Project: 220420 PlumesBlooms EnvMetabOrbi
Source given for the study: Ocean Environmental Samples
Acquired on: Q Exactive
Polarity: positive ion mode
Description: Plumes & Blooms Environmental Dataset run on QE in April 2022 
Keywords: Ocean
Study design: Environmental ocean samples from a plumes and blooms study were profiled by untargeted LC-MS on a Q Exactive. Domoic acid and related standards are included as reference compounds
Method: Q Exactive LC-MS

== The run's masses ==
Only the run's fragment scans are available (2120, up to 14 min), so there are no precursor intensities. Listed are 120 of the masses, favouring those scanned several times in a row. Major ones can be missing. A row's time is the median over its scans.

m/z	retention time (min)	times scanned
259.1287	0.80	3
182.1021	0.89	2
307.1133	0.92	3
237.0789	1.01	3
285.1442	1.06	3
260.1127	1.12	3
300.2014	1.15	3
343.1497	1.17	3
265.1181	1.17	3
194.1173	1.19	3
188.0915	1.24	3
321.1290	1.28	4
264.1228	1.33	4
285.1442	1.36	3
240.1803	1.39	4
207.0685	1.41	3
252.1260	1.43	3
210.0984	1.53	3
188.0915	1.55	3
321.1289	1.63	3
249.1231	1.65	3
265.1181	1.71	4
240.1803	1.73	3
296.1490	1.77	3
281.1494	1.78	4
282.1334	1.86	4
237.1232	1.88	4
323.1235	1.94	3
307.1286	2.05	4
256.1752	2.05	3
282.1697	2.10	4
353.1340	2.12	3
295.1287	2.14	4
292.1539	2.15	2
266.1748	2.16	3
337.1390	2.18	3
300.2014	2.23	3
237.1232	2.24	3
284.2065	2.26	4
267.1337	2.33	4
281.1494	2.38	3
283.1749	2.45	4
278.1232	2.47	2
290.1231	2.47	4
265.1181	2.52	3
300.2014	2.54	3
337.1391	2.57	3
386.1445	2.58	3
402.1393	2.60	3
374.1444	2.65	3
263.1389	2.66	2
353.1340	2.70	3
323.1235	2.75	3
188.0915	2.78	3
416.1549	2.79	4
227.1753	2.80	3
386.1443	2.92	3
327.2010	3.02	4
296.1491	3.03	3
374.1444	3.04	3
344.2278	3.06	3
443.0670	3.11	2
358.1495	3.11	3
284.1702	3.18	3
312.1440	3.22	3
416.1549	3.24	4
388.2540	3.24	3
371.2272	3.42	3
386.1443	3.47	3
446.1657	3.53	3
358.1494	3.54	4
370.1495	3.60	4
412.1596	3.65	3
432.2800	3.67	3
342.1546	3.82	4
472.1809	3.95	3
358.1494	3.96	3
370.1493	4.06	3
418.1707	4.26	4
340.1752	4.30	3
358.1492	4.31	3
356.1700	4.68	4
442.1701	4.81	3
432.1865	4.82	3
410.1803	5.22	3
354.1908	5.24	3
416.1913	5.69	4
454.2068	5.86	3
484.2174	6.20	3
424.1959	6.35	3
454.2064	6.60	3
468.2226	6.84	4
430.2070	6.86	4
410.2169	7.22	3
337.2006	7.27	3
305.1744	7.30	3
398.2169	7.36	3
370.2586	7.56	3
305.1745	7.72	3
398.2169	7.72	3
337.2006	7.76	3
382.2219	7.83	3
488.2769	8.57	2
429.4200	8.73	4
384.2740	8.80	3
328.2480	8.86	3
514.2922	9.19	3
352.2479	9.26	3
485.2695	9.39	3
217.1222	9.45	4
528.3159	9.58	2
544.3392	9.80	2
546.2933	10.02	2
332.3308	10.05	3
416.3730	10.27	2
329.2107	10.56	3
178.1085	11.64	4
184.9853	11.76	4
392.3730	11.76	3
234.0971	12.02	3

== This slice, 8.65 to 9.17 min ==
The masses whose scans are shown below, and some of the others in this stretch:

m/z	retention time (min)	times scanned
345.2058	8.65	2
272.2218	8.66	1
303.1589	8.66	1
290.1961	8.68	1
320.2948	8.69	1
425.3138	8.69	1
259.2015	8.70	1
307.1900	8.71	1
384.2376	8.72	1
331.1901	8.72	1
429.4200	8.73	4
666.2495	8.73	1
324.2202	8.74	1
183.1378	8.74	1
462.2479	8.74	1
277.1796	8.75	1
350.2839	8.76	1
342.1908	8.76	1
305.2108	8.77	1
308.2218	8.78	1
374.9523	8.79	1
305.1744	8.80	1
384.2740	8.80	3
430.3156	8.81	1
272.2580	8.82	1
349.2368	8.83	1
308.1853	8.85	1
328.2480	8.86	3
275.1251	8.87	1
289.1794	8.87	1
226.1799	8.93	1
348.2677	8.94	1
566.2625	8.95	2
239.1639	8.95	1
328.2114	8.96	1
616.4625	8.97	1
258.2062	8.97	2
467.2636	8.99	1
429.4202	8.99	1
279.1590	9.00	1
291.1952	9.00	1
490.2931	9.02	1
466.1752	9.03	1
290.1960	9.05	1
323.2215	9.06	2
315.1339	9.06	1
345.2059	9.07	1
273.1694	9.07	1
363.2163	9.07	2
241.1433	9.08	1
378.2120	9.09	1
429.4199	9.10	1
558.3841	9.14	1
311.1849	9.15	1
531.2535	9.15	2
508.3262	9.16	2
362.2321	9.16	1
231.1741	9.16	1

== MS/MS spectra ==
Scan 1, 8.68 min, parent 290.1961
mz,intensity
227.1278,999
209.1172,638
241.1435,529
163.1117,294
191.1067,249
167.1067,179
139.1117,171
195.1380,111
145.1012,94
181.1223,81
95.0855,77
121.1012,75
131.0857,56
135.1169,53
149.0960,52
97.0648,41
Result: The ion is C14H28NO5+.
Peaks:
- 95.0855 C7H11+
- 97.0648 C6H9O+
- 121.1012 C9H13+
- 131.0857 C10H11+
- 135.1169 C10H15+
- 139.1117 C9H15O+
- 145.1012 C11H13+
- 149.0960 C10H13O+
- 163.1117 C11H15O+
- 181.1223 C11H17O2+
- 191.1067 C12H15O2+
- 195.1380 C12H19O2+
- 209.1172 C12H17O3+
- 227.1278 C12H19O4+
- 241.1435 C13H21O4+

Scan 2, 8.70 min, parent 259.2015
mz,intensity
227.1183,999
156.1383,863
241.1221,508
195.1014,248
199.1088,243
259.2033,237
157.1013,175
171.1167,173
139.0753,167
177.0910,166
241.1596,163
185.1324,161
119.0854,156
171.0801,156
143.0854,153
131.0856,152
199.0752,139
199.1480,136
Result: Low-mass fragments fit 156.1383 C9H18NO+.

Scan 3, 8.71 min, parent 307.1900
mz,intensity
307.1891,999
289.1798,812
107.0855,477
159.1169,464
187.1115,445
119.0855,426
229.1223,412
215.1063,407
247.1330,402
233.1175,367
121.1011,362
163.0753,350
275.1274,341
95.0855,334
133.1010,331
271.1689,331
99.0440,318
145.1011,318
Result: The ion is C18H27O4+.
Peaks:
- 95.0855 C7H11+
- 99.0440 C5H7O2+
- 107.0855 C8H11+
- 119.0855 C9H11+
- 121.1011 C9H13+
- 133.1010 C10H13+
- 145.1011 C11H13+
- 159.1169 C12H15+
- 163.0753 C10H11O2+
- 187.1115 C13H15O+
- 229.1223 C15H17O2+
- 233.1175 C14H17O3+ (loss of C4H10O)
- 247.1330 C15H19O3+ (loss of C3H8O)
- 271.1689 C18H23O2+ (loss of 2 H2O)
- 289.1798 C18H25O3+ (loss of H2O)
- 307.1891 C18H27O4+ precursor

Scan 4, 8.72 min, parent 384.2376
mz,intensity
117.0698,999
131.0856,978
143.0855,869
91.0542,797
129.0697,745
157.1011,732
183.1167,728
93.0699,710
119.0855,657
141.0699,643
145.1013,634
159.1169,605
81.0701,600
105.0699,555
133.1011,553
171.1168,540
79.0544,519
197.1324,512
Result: C20H34NO6+; most likely C20H30O6 as [M+NH4]+. No structure assigned.
Peaks:
- 79.0544 C6H7+
- 81.0701 C6H9+
- 91.0542 C7H7+
- 93.0699 C7H9+
- 105.0699 C8H9+
- 117.0698 C9H9+
- 119.0855 C9H11+
- 129.0697 C10H9+
- 131.0856 C10H11+
- 133.1011 C10H13+
- 141.0699 C11H9+
- 143.0855 C11H11+
- 145.1013 C11H13+
- 157.1011 C12H13+
- 159.1169 C12H15+
- 171.1168 C13H15+
- 183.1167 C14H15+
- 197.1324 C15H17+

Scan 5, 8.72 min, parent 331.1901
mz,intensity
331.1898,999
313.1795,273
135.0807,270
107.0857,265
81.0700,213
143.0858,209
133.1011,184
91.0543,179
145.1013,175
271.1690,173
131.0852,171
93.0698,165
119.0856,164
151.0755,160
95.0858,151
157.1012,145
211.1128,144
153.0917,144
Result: The ion is C20H27O4+.
Peaks:
- 81.0700 C6H9+
- 91.0543 C7H7+
- 93.0698 C7H9+
- 95.0858 C7H11+
- 107.0857 C8H11+
- 119.0856 C9H11+
- 131.0852 C10H11+
- 133.1011 C10H13+
- 135.0807 C9H11O+
- 143.0858 C11H11+
- 145.1013 C11H13+
- 151.0755 C9H11O2+
- 153.0917 C9H13O2+
- 157.1012 C12H13+
- 271.1690 C18H23O2+ (loss of C2H4O2)
- 313.1795 C20H25O3+ (loss of H2O)
- 331.1898 C20H27O4+ precursor

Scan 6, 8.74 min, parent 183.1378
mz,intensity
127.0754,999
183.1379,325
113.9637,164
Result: C11H19O2+; most likely C11H18O2 as [M+H]+. No structure assigned.
Peaks:
- 127.0754 C7H11O2+ (loss of C4H8)
- 183.1379 C11H19O2+ precursor

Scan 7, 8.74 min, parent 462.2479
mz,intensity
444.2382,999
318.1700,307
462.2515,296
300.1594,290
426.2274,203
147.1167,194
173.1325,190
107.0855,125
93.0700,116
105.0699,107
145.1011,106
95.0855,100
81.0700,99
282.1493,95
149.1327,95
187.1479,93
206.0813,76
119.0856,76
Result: C25H36NO7+; most likely C25H35NO7 as [M+H]+. No structure assigned.
Peaks:
- 81.0700 C6H9+
- 93.0700 C7H9+
- 95.0855 C7H11+
- 105.0699 C8H9+
- 107.0855 C8H11+
- 119.0856 C9H11+
- 145.1011 C11H13+
- 147.1167 C11H15+
- 149.1327 C11H17+
- 173.1325 C13H17+
- 187.1479 C14H19+
- 206.0813 C11H12NO3+
- 282.1493 C18H20NO2+
- 300.1594 C18H22NO3+
- 318.1700 C18H24NO4+
- 426.2274 C25H32NO5+ (loss of 2 H2O)
- 444.2382 C25H34NO6+ (loss of H2O)
- 462.2515 C25H36NO7+ precursor

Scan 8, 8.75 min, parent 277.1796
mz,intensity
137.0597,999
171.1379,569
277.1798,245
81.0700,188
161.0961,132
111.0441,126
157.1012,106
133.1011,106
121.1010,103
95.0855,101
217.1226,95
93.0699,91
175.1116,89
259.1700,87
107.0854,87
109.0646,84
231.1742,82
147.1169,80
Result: The ion is C17H25O3+.
Peaks:
- 81.0700 C6H9+
- 93.0699 C7H9+
- 95.0855 C7H11+
- 107.0854 C8H11+
- 109.0646 C7H9O+
- 111.0441 C6H7O2+
- 121.1010 C9H13+
- 133.1011 C10H13+
- 137.0597 C8H9O2+
- 147.1169 C11H15+
- 157.1012 C12H13+
- 161.0961 C11H13O+
- 171.1379 C10H19O2+
- 175.1116 C12H15O+
- 217.1226 C14H17O2+ (loss of C3H8O)
- 231.1742 C16H23O+ (loss of CH2O2)
- 259.1700 C17H23O2+ (loss of H2O)
- 277.1798 C17H25O3+ precursor

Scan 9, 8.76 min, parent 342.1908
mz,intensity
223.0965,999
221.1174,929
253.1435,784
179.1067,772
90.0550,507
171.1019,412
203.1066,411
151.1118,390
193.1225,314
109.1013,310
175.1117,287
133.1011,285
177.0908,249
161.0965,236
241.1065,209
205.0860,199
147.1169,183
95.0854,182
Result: The ion is C17H28NO6+.
Peaks:
- 95.0854 C7H11+
- 109.1013 C8H13+
- 133.1011 C10H13+
- 147.1169 C11H15+
- 151.1118 C10H15O+
- 161.0965 C11H13O+
- 171.1019 C9H15O3+
- 175.1117 C12H15O+
- 177.0908 C11H13O2+
- 179.1067 C11H15O2+
- 193.1225 C12H17O2+
- 221.1174 C13H17O3+
- 223.0965 C12H15O4+
- 241.1065 C12H17O5+
- 253.1435 C14H21O4+ (loss of C3H7NO2)

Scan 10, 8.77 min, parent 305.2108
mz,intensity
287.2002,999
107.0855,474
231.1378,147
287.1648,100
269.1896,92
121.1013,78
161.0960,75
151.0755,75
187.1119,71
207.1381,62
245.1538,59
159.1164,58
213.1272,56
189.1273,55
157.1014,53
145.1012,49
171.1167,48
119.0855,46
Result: C19H29O3+; most likely C19H28O3 as [M+H]+. No structure assigned.
Peaks:
- 107.0855 C8H11+
- 119.0855 C9H11+
- 121.1013 C9H13+
- 145.1012 C11H13+
- 151.0755 C9H11O2+
- 157.1014 C12H13+
- 159.1164 C12H15+
- 161.0960 C11H13O+
- 171.1167 C13H15+
- 187.1119 C13H15O+
- 189.1273 C13H17O+
- 207.1381 C13H19O2+ (loss of C6H10O)
- 231.1378 C15H19O2+ (loss of C4H10O)
- 245.1538 C16H21O2+ (loss of C3H8O)
- 269.1896 C19H25O+ (loss of 2 H2O)
- 287.2002 C19H27O2+ (loss of H2O)

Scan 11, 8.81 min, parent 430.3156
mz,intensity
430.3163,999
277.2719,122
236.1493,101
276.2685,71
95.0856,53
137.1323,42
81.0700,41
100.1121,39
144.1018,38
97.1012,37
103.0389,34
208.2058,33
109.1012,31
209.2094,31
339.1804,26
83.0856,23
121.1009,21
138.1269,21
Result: LDGTS 13:1, C23H43NO6, [M+H]+; lyso-DGTS or lyso-DGTA betaine lipid by its class-specific fragments. Double-bond position and branching are not determined.
Peaks:
- 81.0700 C6H9+
- 83.0856 C6H11+
- 95.0856 C7H11+
- 97.1012 C7H13+
- 100.1121 C6H14N+
- 103.0389 C4H7O3+
- 109.1012 C8H13+
- 121.1009 C9H13+
- 137.1323 C10H17+
- 138.1269 C9H16N+
- 144.1018 C7H14NO2+
- 208.2058 C14H26N+
- 236.1493 C10H22NO5+
- 276.2685 C19H34N+
- 430.3163 C23H44NO6+ precursor

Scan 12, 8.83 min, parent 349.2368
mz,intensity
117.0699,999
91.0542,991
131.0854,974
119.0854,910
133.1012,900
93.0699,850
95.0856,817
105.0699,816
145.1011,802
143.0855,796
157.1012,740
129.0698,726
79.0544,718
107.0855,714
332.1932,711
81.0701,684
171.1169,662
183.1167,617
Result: C21H33O4+; most likely C21H32O4 as [M+H]+. No structure assigned.
Peaks:
- 79.0544 C6H7+
- 81.0701 C6H9+
- 91.0542 C7H7+
- 93.0699 C7H9+
- 95.0856 C7H11+
- 105.0699 C8H9+
- 107.0855 C8H11+
- 117.0699 C9H9+
- 119.0854 C9H11+
- 129.0698 C10H9+
- 131.0854 C10H11+
- 133.1012 C10H13+
- 143.0855 C11H11+
- 145.1011 C11H13+
- 157.1012 C12H13+
- 171.1169 C13H15+
- 183.1167 C14H15+

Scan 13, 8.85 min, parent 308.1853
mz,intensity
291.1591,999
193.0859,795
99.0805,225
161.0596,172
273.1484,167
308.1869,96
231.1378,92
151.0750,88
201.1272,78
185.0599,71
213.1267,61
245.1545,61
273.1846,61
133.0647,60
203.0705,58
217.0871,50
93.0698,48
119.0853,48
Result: C17H26NO4+; most likely C17H22O4 as [M+NH4]+. No structure assigned.
Peaks:
- 93.0698 C7H9+
- 99.0805 C6H11O+
- 119.0853 C9H11+
- 133.0647 C9H9O+
- 151.0750 C9H11O2+
- 161.0596 C10H9O2+
- 193.0859 C11H13O3+
- 201.1272 C14H17O+
- 213.1267 C15H17O+
- 231.1378 C15H19O2+ (loss of C2H7NO2)
- 245.1545 C16H21O2+ (loss of CH5NO2)
- 273.1484 C17H21O3+ (loss of H2O + NH3)
- 291.1591 C17H23O4+ (loss of NH3)
- 308.1869 C17H26NO4+ precursor

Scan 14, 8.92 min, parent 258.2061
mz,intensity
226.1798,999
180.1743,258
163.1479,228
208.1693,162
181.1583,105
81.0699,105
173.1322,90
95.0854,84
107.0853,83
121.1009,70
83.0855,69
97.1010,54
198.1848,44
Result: The ion is C14H28NO3+.
Peaks:
- 81.0699 C6H9+
- 83.0855 C6H11+
- 95.0854 C7H11+
- 97.1010 C7H13+
- 107.0853 C8H11+
- 121.1009 C9H13+
- 163.1479 C12H19+
- 173.1322 C13H17+
- 180.1743 C12H22N+ (loss of C2H6O3)
- 181.1583 C12H21O+ (loss of C2H7NO2)
- 198.1848 C12H24NO+ (loss of C2H4O2)
- 208.1693 C13H22NO+
- 226.1798 C13H24NO2+ (loss of CH4O)

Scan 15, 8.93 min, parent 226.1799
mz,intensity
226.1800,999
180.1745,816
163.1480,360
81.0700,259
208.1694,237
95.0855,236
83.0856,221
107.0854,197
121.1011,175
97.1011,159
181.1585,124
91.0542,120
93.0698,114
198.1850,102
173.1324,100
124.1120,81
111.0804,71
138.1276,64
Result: Level 3: related to the [M+H-H2O]+ ion of Brassylic acid, O=C(O)CCCCCCCCCCCC(=O)O, with +HN -O (-0.9840 Da). That gives C13H24NO2+. Likely change: O replaced by NH (such as acid to amide). The scaffold is a hypothesis.
Peaks:
- 81.0700 C6H9+
- 83.0856 C6H11+
- 91.0542 C7H7+
- 93.0698 C7H9+
- 95.0855 C7H11+
- 97.1011 C7H13+
- 107.0854 C8H11+
- 111.0804 C7H11O+
- 121.1011 C9H13+
- 124.1120 C8H14N+
- 138.1276 C9H16N+ (loss of C4H8O2)
- 163.1480 C12H19+ (loss of CH5NO2)
- 173.1324 C13H17+ (loss of 2 H2O + NH3)
- 180.1745 C12H22N+ (loss of CH2O2)
- 181.1585 C12H21O+ (loss of CH3NO)
- 208.1694 C13H22NO+ (loss of H2O)
- 226.1800 C13H24NO2+ precursor

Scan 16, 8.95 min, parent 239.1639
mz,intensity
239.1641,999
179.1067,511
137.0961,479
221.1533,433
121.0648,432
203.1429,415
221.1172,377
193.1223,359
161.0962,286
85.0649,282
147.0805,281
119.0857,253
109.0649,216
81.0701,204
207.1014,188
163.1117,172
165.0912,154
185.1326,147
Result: The ion is C14H23O3+.
Peaks:
- 81.0701 C6H9+
- 85.0649 C5H9O+
- 109.0649 C7H9O+
- 119.0857 C9H11+
- 121.0648 C8H9O+
- 137.0961 C9H13O+
- 161.0962 C11H13O+
- 163.1117 C11H15O+ (loss of C3H8O2)
- 165.0912 C10H13O2+ (loss of C4H10O)
- 179.1067 C11H15O2+ (loss of C3H8O)
- 185.1326 C14H17+ (loss of 3 H2O)
- 193.1223 C12H17O2+ (loss of C2H6O)
- 203.1429 C14H19O+ (loss of 2 H2O)
- 221.1533 C14H21O2+ (loss of H2O)
- 239.1641 C14H23O3+ precursor

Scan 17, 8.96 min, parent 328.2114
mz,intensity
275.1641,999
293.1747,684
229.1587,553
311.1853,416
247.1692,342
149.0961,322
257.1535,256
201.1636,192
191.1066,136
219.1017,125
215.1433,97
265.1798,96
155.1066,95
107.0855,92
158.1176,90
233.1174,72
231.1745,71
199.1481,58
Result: The ion is C17H30NO5+.
Peaks:
- 107.0855 C8H11+
- 149.0961 C10H13O+
- 155.1066 C9H15O2+
- 158.1176 C8H16NO2+
- 199.1481 C15H19+
- 201.1636 C15H21+
- 215.1433 C15H19O+
- 229.1587 C16H21O+
- 231.1745 C16H23O+
- 233.1174 C14H17O3+
- 247.1692 C16H23O2+
- 257.1535 C17H21O2+
- 265.1798 C16H25O3+ (loss of CH5NO2)
- 275.1641 C17H23O3+ (loss of 2 H2O + NH3)
- 293.1747 C17H25O4+ (loss of H2O + NH3)
- 311.1853 C17H27O5+ (loss of NH3)

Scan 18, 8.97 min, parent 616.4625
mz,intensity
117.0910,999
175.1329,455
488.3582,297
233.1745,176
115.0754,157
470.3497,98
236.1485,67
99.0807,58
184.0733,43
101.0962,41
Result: PPG (10), CC(O)COC(C)COC(C)COC(C)COC(C)COC(C)COC(C)COC(C)COC(C)COC(C)CO or a close isomer (C30H62O11, [M+NH4]+).
Candidates for C30H62O11 [M+NH4]+, with the chance of each:
- PPG (10), CC(O)COC(C)COC(C)COC(C)COC(C)COC(C)COC(C)COC(C)COC(C)COC(C)CO, p=0.46
- CC(O)COC(C)COC(C)COC(C)COC(C)COCC(C)OCC(C)OCC(C)OCC(C)OCC(C)O, p=0.10
- other, p=0.44
Peaks:
- 99.0807 C6H11O+
- 101.0962 C6H13O+
- 115.0754 C6H11O2+
- 117.0910 C6H13O2+
- 175.1329 C9H19O3+
- 233.1745 C12H25O4+
- 236.1485 C10H22NO5+

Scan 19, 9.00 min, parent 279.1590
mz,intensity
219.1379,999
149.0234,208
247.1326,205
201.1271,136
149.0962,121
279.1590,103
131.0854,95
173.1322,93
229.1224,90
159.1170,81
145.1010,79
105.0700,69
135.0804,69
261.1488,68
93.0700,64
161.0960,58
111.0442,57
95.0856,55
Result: The ion is C16H23O4+.
Peaks:
- 93.0700 C7H9+
- 95.0856 C7H11+
- 105.0700 C8H9+
- 111.0442 C6H7O2+
- 131.0854 C10H11+
- 135.0804 C9H11O+
- 145.1010 C11H13+
- 149.0234 C8H5O3+
- 149.0962 C10H13O+
- 159.1170 C12H15+
- 161.0960 C11H13O+
- 173.1322 C13H17+
- 201.1271 C14H17O+ (loss of C2H6O3)
- 219.1379 C14H19O2+ (loss of C2H4O2)
- 229.1224 C15H17O2+
- 247.1326 C15H19O3+ (loss of CH4O)
- 261.1488 C16H21O3+ (loss of H2O)
- 279.1590 C16H23O4+ precursor

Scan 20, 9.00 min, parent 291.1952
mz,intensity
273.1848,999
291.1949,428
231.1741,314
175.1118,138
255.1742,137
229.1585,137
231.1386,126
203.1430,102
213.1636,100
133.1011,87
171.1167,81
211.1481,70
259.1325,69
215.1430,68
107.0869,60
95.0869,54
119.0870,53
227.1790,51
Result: C18H27O3+; most likely C18H26O3 as [M+H]+. No structure assigned.
Peaks:
- 133.1011 C10H13+
- 171.1167 C13H15+
- 175.1118 C12H15O+
- 203.1430 C14H19O+ (loss of C4H8O2)
- 211.1481 C16H19+
- 213.1636 C16H21+ (loss of C2H6O3)
- 215.1430 C15H19O+ (loss of C3H8O2)
- 227.1790 C17H23+ (loss of CH2O2 + H2O)
- 229.1585 C16H21O+ (loss of C2H6O2)
- 231.1386 C15H19O2+ (loss of C3H8O)
- 231.1741 C16H23O+ (loss of C2H4O2)
- 255.1742 C18H23O+ (loss of 2 H2O)
- 273.1848 C18H25O2+ (loss of H2O)
- 291.1949 C18H27O3+ precursor

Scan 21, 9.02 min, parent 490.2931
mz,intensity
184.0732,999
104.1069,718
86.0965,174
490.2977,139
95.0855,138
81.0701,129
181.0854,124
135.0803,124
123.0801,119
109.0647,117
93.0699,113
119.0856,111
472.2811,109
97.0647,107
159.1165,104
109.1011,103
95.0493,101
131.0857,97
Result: [M+H]+ of LPC 16:3, C24H44NO7P (rule-based lipid annotation).
Peaks:
- 81.0701 C6H9+
- 86.0965 C5H12N+
- 93.0699 C7H9+
- 95.0493 C6H7O+
- 95.0855 C7H11+
- 97.0647 C6H9O+
- 104.1069 C5H14NO+
- 109.0647 C7H9O+
- 109.1011 C8H13+
- 119.0856 C9H11+
- 123.0801 C8H11O+
- 131.0857 C10H11+
- 135.0803 C9H11O+
- 159.1165 C12H15+
- 181.0854 C10H13O3+
- 184.0732 C5H15NO4P+
- 472.2811 C24H43NO6P+ (loss of H2O)
- 490.2977 C24H45NO7P+ precursor

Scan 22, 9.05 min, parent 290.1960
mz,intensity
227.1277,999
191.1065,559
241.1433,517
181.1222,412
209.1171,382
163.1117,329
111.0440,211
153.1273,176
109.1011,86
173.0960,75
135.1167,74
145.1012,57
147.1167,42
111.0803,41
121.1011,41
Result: Level 3: related to the [M+NH4]+ ion of 4-Oxododecanedioic acid, O=C(O)CCCCCCCC(=O)CCC(=O)O, with +C2H4 (+28.0313 Da). So [M+NH4]+ of C14H24O5. The formula is firmer than the structure.
Peaks:
- 109.1011 C8H13+
- 111.0440 C6H7O2+
- 111.0803 C7H11O+
- 121.1011 C9H13+
- 135.1167 C10H15+
- 145.1012 C11H13+
- 147.1167 C11H15+
- 153.1273 C10H17O+
- 163.1117 C11H15O+
- 173.0960 C12H13O+
- 181.1222 C11H17O2+
- 191.1065 C12H15O2+
- 209.1171 C12H17O3+
- 227.1277 C12H19O4+

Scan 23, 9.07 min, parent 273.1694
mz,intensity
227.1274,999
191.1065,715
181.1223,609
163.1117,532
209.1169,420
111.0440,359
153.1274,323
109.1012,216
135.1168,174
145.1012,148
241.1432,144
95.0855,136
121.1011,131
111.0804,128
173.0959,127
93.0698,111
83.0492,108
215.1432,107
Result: Elutes with scan 22, and together they fit one molecule, C14H24O5, as [M+NH4]+ there and [M+H]+ here. So this ion is probably C14H25O5+.
Peaks:
- 83.0492 C5H7O+
- 93.0698 C7H9+
- 95.0855 C7H11+
- 109.1012 C8H13+
- 111.0440 C6H7O2+
- 111.0804 C7H11O+
- 121.1011 C9H13+
- 135.1168 C10H15+
- 145.1012 C11H13+
- 153.1274 C10H17O+
- 163.1117 C11H15O+
- 173.0959 C12H13O+
- 181.1223 C11H17O2+ (loss of C3H8O3)
- 191.1065 C12H15O2+
- 209.1169 C12H17O3+
- 227.1274 C12H19O4+ (loss of C2H6O)
- 241.1432 C13H21O4+ (loss of CH4O)

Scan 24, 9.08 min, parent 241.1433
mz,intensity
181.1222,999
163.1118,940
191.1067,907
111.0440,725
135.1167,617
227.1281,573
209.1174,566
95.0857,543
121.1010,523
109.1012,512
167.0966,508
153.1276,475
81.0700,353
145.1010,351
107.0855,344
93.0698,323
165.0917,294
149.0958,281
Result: The ion is C13H21O4+.
Peaks:
- 81.0700 C6H9+
- 93.0698 C7H9+
- 95.0857 C7H11+
- 107.0855 C8H11+
- 109.1012 C8H13+
- 111.0440 C6H7O2+
- 121.1010 C9H13+
- 135.1167 C10H15+
- 145.1010 C11H13+
- 149.0958 C10H13O+ (loss of C3H8O3)
- 153.1276 C10H17O+ (loss of C3H4O3)
- 163.1118 C11H15O+ (loss of C2H6O3)
- 165.0917 C10H13O2+ (loss of C3H8O2)
- 181.1222 C11H17O2+ (loss of C2H4O2)
- 191.1067 C12H15O2+
- 209.1174 C12H17O3+ (loss of CH4O)
- 227.1281 C12H19O4+ (loss of CH2)

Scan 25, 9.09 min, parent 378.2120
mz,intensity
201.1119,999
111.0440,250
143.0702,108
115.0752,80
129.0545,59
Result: C17H32NO8+; most likely C17H28O8 as [M+NH4]+. No structure assigned.
Peaks:
- 111.0440 C6H7O2+
- 115.0752 C6H11O2+
- 129.0545 C6H9O3+
- 143.0702 C7H11O3+
- 201.1119 C10H17O4+

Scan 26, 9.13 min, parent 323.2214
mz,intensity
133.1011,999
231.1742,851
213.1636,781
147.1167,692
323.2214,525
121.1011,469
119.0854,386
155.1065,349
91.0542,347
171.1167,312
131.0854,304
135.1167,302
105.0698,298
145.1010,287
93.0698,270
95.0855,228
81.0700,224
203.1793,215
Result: The ion is C19H31O4+.
Peaks:
- 81.0700 C6H9+
- 91.0542 C7H7+
- 93.0698 C7H9+
- 95.0855 C7H11+
- 105.0698 C8H9+
- 119.0854 C9H11+
- 121.1011 C9H13+
- 131.0854 C10H11+
- 133.1011 C10H13+
- 135.1167 C10H15+
- 145.1010 C11H13+
- 147.1167 C11H15+
- 155.1065 C9H15O2+
- 171.1167 C13H15+
- 203.1793 C15H23+
- 213.1636 C16H21+
- 231.1742 C16H23O+ (loss of C3H8O3)
- 323.2214 C19H31O4+ precursor

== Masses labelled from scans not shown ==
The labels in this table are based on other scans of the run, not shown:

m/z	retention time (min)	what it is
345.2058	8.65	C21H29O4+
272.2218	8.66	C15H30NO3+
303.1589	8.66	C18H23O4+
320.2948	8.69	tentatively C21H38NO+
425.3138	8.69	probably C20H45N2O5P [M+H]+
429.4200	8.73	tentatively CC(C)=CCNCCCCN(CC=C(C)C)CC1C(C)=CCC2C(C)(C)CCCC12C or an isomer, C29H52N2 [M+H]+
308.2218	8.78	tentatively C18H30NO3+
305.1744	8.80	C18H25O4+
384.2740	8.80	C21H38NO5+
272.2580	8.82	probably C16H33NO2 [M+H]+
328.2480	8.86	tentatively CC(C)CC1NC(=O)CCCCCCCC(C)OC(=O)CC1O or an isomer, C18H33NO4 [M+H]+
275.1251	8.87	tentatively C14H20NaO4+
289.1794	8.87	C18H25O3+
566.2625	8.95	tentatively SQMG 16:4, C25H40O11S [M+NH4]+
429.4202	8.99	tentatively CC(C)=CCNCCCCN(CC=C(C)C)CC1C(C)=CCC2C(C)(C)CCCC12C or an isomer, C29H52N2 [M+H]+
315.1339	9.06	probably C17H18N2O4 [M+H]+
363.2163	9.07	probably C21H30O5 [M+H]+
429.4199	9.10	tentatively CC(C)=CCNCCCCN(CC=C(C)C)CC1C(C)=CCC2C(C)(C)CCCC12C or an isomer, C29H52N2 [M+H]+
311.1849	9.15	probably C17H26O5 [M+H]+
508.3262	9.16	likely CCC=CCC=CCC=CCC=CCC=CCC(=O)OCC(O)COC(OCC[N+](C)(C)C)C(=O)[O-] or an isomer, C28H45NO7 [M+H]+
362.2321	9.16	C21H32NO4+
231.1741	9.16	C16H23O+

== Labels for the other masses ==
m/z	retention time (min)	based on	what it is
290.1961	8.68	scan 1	C14H28NO5+
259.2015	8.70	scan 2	not assigned
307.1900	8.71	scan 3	C18H27O4+
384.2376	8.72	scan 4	probably C20H30O6 [M+NH4]+
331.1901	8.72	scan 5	C20H27O4+
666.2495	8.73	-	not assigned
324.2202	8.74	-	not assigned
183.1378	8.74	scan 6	probably C11H18O2 [M+H]+
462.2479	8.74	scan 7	probably C25H35NO7 [M+H]+
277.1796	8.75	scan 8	C17H25O3+
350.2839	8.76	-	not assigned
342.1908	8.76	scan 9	C17H28NO6+
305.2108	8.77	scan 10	probably C19H28O3 [M+H]+
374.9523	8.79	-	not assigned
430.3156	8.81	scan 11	LDGTS 13:1, C23H43NO6 [M+H]+
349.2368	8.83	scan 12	probably C21H32O4 [M+H]+
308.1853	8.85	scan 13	probably C17H22O4 [M+NH4]+
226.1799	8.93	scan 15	C13H24NO2+
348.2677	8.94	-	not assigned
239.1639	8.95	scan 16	C14H23O3+
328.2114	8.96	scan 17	C17H30NO5+
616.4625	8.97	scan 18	PPG (10) or an isomer, C30H62O11 [M+NH4]+, usually a lab contaminant
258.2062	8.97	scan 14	C14H28NO3+
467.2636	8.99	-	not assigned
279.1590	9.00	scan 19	C16H23O4+
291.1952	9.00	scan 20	probably C18H26O3 [M+H]+
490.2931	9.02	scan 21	LPC 16:3, C24H44NO7P [M+H]+
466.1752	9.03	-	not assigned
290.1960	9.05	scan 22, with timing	probably [M+NH4]+ of the molecule that gives 273.1694 (C14H24O5)
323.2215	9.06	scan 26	C19H31O4+
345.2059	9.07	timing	probably [M+H-H2O]+ of the molecule that gives 363.2163 (C21H30O5)
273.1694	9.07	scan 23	probably C14H24O5 [M+H]+
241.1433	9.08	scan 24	C13H21O4+
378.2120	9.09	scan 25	probably C17H28O8 [M+NH4]+
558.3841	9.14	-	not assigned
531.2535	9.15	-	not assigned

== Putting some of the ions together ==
- At 9.07 min, 2 masses probably come from one molecule, C14H24O5: 273.1694 [M+H]+ and 290.1960 [M+NH4]+.
- At 9.07 min, 2 masses probably come from one molecule, C21H30O5: 363.2163 [M+H]+ and 345.2059 [M+H-H2O]+.